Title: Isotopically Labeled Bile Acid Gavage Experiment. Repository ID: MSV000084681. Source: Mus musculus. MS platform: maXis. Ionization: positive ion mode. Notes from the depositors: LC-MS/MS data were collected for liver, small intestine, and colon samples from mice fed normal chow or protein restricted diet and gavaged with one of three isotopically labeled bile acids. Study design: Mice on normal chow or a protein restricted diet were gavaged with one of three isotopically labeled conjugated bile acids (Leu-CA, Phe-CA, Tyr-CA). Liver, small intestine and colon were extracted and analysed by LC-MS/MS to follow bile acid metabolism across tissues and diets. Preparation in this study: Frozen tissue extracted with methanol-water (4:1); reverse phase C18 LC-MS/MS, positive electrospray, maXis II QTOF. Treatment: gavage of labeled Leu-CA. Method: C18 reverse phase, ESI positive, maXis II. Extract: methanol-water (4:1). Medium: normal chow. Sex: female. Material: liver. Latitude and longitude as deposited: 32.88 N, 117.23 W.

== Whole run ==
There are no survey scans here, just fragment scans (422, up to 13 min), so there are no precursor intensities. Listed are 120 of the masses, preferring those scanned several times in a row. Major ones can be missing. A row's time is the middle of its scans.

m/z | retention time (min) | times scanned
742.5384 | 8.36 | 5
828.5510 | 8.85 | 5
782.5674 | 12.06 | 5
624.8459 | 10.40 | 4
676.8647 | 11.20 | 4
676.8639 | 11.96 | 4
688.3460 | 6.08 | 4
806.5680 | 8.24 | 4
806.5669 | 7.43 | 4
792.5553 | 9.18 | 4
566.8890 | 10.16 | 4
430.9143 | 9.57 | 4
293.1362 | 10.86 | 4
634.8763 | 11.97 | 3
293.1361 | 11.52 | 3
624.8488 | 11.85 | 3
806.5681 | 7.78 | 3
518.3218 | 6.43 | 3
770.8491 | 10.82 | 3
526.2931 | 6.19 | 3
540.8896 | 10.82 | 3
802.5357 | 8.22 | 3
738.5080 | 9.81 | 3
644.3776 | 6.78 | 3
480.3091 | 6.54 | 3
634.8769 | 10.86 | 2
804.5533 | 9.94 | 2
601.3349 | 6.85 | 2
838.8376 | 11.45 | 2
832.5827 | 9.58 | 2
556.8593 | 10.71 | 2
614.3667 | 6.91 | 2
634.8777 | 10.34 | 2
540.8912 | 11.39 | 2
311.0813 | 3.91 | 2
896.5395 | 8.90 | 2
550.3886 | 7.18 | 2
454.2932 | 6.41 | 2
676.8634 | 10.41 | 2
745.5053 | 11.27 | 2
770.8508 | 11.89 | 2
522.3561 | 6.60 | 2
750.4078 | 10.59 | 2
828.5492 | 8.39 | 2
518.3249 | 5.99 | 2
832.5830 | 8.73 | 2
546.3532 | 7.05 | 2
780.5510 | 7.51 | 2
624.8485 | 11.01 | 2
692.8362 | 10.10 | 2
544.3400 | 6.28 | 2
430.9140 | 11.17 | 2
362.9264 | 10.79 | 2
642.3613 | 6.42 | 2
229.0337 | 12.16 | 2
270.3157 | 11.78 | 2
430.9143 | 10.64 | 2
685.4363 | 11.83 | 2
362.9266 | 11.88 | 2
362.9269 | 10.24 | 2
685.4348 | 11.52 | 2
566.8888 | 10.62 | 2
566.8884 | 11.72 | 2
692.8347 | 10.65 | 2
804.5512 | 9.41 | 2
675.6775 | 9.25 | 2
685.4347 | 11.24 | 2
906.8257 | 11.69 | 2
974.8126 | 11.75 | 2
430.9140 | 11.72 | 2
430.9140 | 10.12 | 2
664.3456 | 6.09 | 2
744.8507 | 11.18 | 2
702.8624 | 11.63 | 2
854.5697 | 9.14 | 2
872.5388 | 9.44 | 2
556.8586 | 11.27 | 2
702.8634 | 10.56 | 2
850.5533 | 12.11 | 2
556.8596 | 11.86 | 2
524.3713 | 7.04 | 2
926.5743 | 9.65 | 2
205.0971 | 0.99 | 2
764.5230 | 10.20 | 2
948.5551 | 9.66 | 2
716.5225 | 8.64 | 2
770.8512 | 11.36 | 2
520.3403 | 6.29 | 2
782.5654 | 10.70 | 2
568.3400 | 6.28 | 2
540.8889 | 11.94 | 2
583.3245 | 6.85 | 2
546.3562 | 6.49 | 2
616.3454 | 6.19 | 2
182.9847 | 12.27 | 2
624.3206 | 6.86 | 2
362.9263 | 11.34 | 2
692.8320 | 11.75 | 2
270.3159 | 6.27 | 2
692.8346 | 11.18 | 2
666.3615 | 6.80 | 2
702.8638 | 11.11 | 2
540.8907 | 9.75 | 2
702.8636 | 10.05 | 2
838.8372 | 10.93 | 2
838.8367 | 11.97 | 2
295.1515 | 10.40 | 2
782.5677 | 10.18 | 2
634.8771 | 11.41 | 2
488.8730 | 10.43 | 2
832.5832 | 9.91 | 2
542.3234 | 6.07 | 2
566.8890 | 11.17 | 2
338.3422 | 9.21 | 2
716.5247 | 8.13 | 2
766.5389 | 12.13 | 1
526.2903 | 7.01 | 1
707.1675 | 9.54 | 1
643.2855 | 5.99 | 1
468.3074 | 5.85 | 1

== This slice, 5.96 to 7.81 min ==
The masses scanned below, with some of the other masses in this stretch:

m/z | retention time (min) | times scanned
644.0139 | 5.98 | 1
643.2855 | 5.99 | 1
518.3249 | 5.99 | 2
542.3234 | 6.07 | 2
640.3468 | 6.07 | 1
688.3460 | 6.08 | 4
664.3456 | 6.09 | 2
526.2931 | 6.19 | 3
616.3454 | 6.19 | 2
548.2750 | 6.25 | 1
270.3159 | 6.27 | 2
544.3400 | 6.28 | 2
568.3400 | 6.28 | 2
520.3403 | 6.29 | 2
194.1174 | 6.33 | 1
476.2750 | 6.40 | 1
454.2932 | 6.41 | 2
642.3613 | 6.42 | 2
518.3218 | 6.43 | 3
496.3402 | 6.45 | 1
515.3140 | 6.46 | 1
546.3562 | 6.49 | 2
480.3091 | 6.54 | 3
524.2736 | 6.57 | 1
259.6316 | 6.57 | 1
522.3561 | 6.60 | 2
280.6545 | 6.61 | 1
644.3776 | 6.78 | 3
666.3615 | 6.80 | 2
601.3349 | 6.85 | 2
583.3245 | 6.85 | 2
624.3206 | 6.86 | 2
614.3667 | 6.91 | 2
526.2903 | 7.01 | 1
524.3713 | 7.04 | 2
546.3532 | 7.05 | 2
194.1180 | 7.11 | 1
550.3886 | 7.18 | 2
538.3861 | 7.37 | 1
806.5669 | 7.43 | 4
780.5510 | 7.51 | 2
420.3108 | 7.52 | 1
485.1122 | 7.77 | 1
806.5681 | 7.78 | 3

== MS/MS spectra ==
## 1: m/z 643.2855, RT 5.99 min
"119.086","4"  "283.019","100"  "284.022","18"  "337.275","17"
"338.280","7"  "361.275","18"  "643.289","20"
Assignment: Likely the lipid LPI 20:4 (C29H49O12P, [M+Na]+). (p = 0.84)

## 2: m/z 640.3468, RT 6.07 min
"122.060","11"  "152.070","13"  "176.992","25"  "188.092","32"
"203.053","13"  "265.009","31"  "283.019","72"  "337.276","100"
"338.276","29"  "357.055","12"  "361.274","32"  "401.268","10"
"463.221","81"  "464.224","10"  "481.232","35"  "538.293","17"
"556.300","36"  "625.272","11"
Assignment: Ion formula probably C29H55NO12P+.

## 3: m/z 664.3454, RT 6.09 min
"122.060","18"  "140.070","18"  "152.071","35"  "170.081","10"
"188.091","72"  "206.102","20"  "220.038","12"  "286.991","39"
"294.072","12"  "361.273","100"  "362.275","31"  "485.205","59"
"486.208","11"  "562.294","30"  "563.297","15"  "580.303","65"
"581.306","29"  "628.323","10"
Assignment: Ion C31H55NO12P+, likely [M+H]+ of C31H54NO12P; structure open. (p = 0.80).
Chance of each structure for C31H54NO12P [M+H]+: CCCCCC=CCC=CCC=CCC=CCCCC(=O)OC(CO)COP(=O)(O)OCCNCC1(O)OCC(O)C(O)C1O (in silico) 0.13; CCCCCC=CCC=CCC=CCC=CCCCC(=O)OCC(O)COP(=O)(O)OCCNCC1(O)OCC(O)C(O)C1O (in silico) 0.06; not listed 0.81

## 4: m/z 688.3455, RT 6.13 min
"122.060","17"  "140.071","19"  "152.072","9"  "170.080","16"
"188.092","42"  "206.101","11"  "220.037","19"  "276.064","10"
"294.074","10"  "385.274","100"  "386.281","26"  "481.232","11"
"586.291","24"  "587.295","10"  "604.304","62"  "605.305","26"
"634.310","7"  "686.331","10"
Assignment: Tentatively CCC=CCC=CCC=CCC=CCC=CCC=CCCC(=O)OC(CO)COP(=O)(O)OCCNCC1(O)OCC(O)C(O)C1O or a related isomer (C33H54NO12P, [M+H]+). (p = 0.51).
Chance of each structure for C33H54NO12P [M+H]+: CCC=CCC=CCC=CCC=CCC=CCC=CCCC(=O)OC(CO)COP(=O)(O)OCCNCC1(O)OCC(O)C(O)C1O 0.37; CCC=CCC=CCC=CCC=CCC=CCC=CCCC(=O)OCC(O)COP(=O)(O)OCCNCC1(O)OCC(O)C(O)C1O 0.33; not listed 0.30

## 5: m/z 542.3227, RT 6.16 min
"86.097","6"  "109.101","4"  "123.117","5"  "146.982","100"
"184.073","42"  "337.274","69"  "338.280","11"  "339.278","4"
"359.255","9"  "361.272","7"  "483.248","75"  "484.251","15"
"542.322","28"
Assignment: Precursor loses C3H9N to 483.248. Ion C26H50NNaO7P+, likely [M+Na]+ of C26H50NO7P; structure open. (p = 0.97) Likely class: Glycerophospholipids.

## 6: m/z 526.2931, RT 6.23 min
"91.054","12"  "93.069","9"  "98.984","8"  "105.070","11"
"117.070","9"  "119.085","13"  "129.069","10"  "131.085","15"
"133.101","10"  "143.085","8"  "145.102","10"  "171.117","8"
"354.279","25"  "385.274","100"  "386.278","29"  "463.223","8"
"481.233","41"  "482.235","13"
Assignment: Fragments are those of a lysophosphatidylethanolamine. Mass fits LPE 22:6, C27H44NO7P, as [M+H]+. Double-bond position and branching are not determined.

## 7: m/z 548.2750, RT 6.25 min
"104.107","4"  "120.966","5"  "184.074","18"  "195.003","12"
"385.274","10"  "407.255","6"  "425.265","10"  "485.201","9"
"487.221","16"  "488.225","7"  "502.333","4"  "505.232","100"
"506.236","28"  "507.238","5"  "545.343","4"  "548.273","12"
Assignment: Elutes with scan 6, and together they fit one molecule, C27H44NO7P, as [M+H]+ there and [M+Na]+ here. The ion is then C27H44NNaO7P+.

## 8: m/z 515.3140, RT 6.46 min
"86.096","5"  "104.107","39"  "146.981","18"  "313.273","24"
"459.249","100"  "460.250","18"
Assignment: Small ions: 104.107 C5H14NO+, 86.096 C5H12N+. Commonly read as 104.107 (choline), though other structures fit. No formula scored well. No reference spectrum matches.

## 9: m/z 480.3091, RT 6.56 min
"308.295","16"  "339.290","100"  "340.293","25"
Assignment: Level 3: LPE 18:1 | C23H46NO7P | [M+H]+. The chain is known only by its carbons and double bonds.

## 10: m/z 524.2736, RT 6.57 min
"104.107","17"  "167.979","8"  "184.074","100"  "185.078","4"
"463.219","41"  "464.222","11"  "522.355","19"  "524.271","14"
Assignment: Comes out with scan 9, and the two masses fit one molecule, C23H46NO7P, as [M+H]+ there and [M+2Na-H]+ here. From this scan alone: Small ions: 104.107 C5H14NO+. Commonly read as 104.107 (choline), though other structures fit. Formula candidates: C27H39N3NaO6+ 0.10. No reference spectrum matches.

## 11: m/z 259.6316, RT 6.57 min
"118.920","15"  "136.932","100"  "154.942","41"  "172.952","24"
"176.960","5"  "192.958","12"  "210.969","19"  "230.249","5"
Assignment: Reads as inorganic or metal-containing ion. (p = 0.80)

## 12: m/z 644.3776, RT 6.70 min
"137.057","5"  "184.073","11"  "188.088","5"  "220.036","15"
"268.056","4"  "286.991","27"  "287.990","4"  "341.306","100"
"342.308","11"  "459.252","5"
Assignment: Ion C29H59NO12P+, likely [M+H]+ of C29H58NO12P; structure open. (p = 0.97). Likely class: Glycerophospholipids.
Chance of each structure for C29H58NO12P [M+H]+: CCCCCCCCCCCCCCCCCC(=O)OCC(O)COP(=O)(O)OCCNCC1(O)OCC(O)C(O)C1O 0.16; CCCCCCCCCCCCCCCCCC(=O)OC(CO)COP(=O)(O)OCCNCC1(O)OCC(O)C(O)C1O 0.13; not listed 0.71

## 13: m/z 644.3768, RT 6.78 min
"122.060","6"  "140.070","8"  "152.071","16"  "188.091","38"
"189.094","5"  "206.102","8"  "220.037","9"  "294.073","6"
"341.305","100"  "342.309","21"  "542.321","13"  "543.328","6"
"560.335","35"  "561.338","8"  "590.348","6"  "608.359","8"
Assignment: Ion C29H59NO12P+, likely [M+H]+ of C29H58NO12P; structure open. (p = 0.95). Likely class: Glycerophospholipids.
Chance of each structure for C29H58NO12P [M+H]+: CCCCCCCCCCCCCCCCCC(=O)OCC(O)COP(=O)(O)OCCNCC1(O)OCC(O)C(O)C1O 0.32; CCCCCCCCCCCCCCCCCC(=O)OC(CO)COP(=O)(O)OCCNCC1(O)OCC(O)C(O)C1O 0.17; not listed 0.51

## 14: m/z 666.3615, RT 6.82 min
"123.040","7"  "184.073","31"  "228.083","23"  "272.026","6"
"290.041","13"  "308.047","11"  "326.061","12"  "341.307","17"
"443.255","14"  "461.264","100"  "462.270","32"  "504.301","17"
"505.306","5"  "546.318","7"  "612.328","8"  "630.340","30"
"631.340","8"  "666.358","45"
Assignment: Elutes with scan 12, and together they fit one molecule, C29H58NO12P, as [M+H]+ there and [M+Na]+ here. That would make the ion C29H58NNaO12P+.
Chance of each structure for C29H58NO12P [M+Na]+: CCCCCCCCCCCCCCCCCC(=O)OCC(O)COP(=O)(O)OCCNCC1(O)OCC(O)C(O)C1O 0.11; CCCCCCCCCCCCCCCCCC(=O)OCC(O)COP(=O)(O)OCCNC1OC(CO)C(O)C(O)C1O (in silico) 0.05; CCCCCCCCCCCCCCCCCC(=O)OC(CO)COP(=O)(O)OCCNCC1(O)OCC(O)C(O)C1O 0.04; not listed 0.80

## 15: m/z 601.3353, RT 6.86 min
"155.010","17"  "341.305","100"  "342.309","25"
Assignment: Likely the lipid LPI 18:0 (C27H53O12P, [M+H]+). (p = 0.78)

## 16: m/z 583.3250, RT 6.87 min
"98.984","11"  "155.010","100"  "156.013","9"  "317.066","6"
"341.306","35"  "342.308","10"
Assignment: Likely the lipid LPI 18:0 (C27H53O12P, [M+H-H2O]+). (p = 0.77)

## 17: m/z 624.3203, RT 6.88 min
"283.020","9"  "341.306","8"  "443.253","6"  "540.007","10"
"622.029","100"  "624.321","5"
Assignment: Ion formula probably C28H50NO14+. The call may need more than this one scan. Some main peaks are unassigned, so the spectrum may be mixed.

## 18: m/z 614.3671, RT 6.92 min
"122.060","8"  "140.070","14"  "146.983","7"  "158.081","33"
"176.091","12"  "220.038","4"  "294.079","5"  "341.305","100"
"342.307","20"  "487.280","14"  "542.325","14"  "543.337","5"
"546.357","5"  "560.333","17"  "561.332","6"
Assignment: Small ions: 158.081 C7H12NO3+, 140.070 C7H10NO2+. No formula scored well. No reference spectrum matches.

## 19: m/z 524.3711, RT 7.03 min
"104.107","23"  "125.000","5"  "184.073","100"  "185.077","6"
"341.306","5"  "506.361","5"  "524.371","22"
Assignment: lysophosphatidylcholine; LPC 18:0; C26H54NO7P; [M+H]+.

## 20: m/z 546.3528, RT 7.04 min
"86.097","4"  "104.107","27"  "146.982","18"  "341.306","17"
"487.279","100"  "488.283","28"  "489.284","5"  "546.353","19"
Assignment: Appears at about the same time as scan 19, and the two masses fit one molecule, C26H54NO7P, as [M+H]+ there and [M+Na]+ here. Lipid LPC 18:0 (C26H54NO7P, [M+Na]+), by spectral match. The spectrum gives chain length, not branching or attachment site. Compound class: lysophosphatidylcholine.

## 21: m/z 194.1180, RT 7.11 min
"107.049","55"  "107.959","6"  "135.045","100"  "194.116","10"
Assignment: Composition C11H16NO2+; not identified further. (p = 0.97)

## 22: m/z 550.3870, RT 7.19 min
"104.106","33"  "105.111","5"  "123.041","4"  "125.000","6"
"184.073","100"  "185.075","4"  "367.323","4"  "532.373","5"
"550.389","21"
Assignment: LPC 20:1, C28H56NO7P, [M+H]+; lysophosphatidylcholine by its class-specific fragments. The chain is known only by its carbons and double bonds.

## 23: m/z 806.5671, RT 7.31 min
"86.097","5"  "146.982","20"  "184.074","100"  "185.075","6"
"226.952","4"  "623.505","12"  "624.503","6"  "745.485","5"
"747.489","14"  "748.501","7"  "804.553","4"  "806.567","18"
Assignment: Ion C46H81NO8P+, likely [M+H]+ of C46H80NO8P; structure open. (p = 0.91) Likely class: Glycerophospholipids.

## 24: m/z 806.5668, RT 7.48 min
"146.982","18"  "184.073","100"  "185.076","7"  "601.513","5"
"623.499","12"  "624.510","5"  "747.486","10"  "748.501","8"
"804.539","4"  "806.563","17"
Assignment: Ion C46H81NO8P+, likely [M+H]+ of C46H80NO8P; structure open. (p = 0.90) Likely class: Glycerophospholipids.

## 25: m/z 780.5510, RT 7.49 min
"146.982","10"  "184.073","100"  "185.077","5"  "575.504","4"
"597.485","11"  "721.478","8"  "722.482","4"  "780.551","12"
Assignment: Ion formula probably C42H80NNaO8P+. (p = 0.62) Likely class: Glycerophospholipids.

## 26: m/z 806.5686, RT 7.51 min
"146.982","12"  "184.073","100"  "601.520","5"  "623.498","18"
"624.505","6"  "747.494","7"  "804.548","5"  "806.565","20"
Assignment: Ion C46H81NO8P+, likely [M+H]+ of C46H80NO8P; structure open. (p = 0.94) Likely class: Glycerophospholipids.

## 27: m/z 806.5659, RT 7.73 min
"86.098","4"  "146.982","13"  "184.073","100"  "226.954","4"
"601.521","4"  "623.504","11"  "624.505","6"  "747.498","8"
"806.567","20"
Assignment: Ion C46H81NO8P+, likely [M+H]+ of C46H80NO8P; structure open. (p = 0.91) Likely class: Glycerophospholipids.

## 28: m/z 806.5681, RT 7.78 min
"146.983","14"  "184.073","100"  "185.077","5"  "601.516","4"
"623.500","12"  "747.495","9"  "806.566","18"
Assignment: Ion C46H81NO8P+, likely [M+H]+ of C46H80NO8P; structure open. (p = 0.92) Likely class: Glycerophospholipids.

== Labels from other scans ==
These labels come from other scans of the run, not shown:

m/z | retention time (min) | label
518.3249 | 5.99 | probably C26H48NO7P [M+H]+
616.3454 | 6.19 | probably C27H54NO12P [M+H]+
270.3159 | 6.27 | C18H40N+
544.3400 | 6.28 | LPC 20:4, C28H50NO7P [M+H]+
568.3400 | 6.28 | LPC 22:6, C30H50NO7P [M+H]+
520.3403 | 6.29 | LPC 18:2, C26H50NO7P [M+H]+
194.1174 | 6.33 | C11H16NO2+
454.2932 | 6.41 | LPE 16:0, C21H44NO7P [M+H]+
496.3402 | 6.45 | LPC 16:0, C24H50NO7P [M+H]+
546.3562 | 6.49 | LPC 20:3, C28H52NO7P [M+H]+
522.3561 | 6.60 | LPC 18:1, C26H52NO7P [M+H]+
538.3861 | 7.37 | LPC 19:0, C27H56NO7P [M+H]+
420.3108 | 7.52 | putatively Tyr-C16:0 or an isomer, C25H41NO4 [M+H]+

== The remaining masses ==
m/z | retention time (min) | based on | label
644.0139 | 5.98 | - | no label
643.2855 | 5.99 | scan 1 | likely LPI 20:4, C29H49O12P [M+Na]+
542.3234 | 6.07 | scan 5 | probably C26H50NO7P [M+Na]+
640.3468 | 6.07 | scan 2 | tentatively C29H55NO12P+
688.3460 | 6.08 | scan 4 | tentatively CCC=CCC=CCC=CCC=CCC=CCC=CCCC(=O)OC(CO)COP(=O)(O)OCCNCC1(O)OCC(O)C(O)C1O or an isomer, C33H54NO12P [M+H]+
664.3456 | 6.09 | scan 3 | probably C31H54NO12P [M+H]+
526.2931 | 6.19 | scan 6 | LPE 22:6, C27H44NO7P [M+H]+
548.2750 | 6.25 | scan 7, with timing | probably [M+Na]+ of the molecule that gives 526.2931 (LPE 22:6)
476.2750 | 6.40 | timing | probably [M+Na]+ of the molecule that gives 454.2932 (LPE 16:0)
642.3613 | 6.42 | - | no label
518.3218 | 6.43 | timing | probably [M+Na]+ of the molecule that gives 496.3402 (LPC 16:0)
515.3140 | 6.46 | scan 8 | no label
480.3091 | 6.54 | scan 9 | LPE 18:1, C23H46NO7P [M+H]+
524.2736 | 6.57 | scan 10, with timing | probably [M+2Na-H]+ of the molecule that gives 480.3091 (LPE 18:1)
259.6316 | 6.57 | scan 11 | probably an inorganic or metal-containing ion
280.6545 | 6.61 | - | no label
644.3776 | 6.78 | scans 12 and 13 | probably C29H58NO12P [M+H]+
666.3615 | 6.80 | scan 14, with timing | probably [M+Na]+ of the molecule that gives 644.3776 (C29H58NO12P)
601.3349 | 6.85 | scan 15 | likely LPI 18:0, C27H53O12P [M+H]+
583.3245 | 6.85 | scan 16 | likely LPI 18:0, C27H53O12P [M+H-H2O]+
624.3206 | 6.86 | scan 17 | tentatively C28H50NO14+ (the spectrum may be mixed)
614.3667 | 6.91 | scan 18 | no label
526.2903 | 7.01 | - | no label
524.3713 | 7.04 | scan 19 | LPC 18:0, C26H54NO7P [M+H]+
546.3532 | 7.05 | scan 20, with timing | probably [M+Na]+ of the molecule that gives 524.3713 (LPC 18:0)
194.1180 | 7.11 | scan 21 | C11H16NO2+
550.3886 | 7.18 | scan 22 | LPC 20:1, C28H56NO7P [M+H]+
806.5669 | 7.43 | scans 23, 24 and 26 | probably C46H80NO8P [M+H]+
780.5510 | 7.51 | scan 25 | tentatively C42H80NNaO8P+
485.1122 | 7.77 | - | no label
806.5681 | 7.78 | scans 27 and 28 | probably C46H80NO8P [M+H]+

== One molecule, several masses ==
- At 6.19 min, 2 masses probably come from one molecule, LPE 22:6 (C27H44NO7P): 526.2931 [M+H]+ and 548.2750 [M+Na]+.
- At 6.41 min, 2 masses probably come from one molecule, LPE 16:0 (C21H44NO7P): 454.2932 [M+H]+ and 476.2750 [M+Na]+.
- At 6.45 min, 2 masses probably come from one molecule, LPC 16:0 (C24H50NO7P): 496.3402 [M+H]+ and 518.3218 [M+Na]+.
- At 6.54 min, 2 masses probably come from one molecule, LPE 18:1 (C23H46NO7P): 480.3091 [M+H]+ and 524.2736 [M+2Na-H]+.
- At 6.78 min, 2 masses probably come from one molecule, C29H58NO12P: 644.3776 [M+H]+ and 666.3615 [M+Na]+.
- At 7.04 min, 2 masses probably come from one molecule, LPC 18:0 (C26H54NO7P): 524.3713 [M+H]+ and 546.3532 [M+Na]+.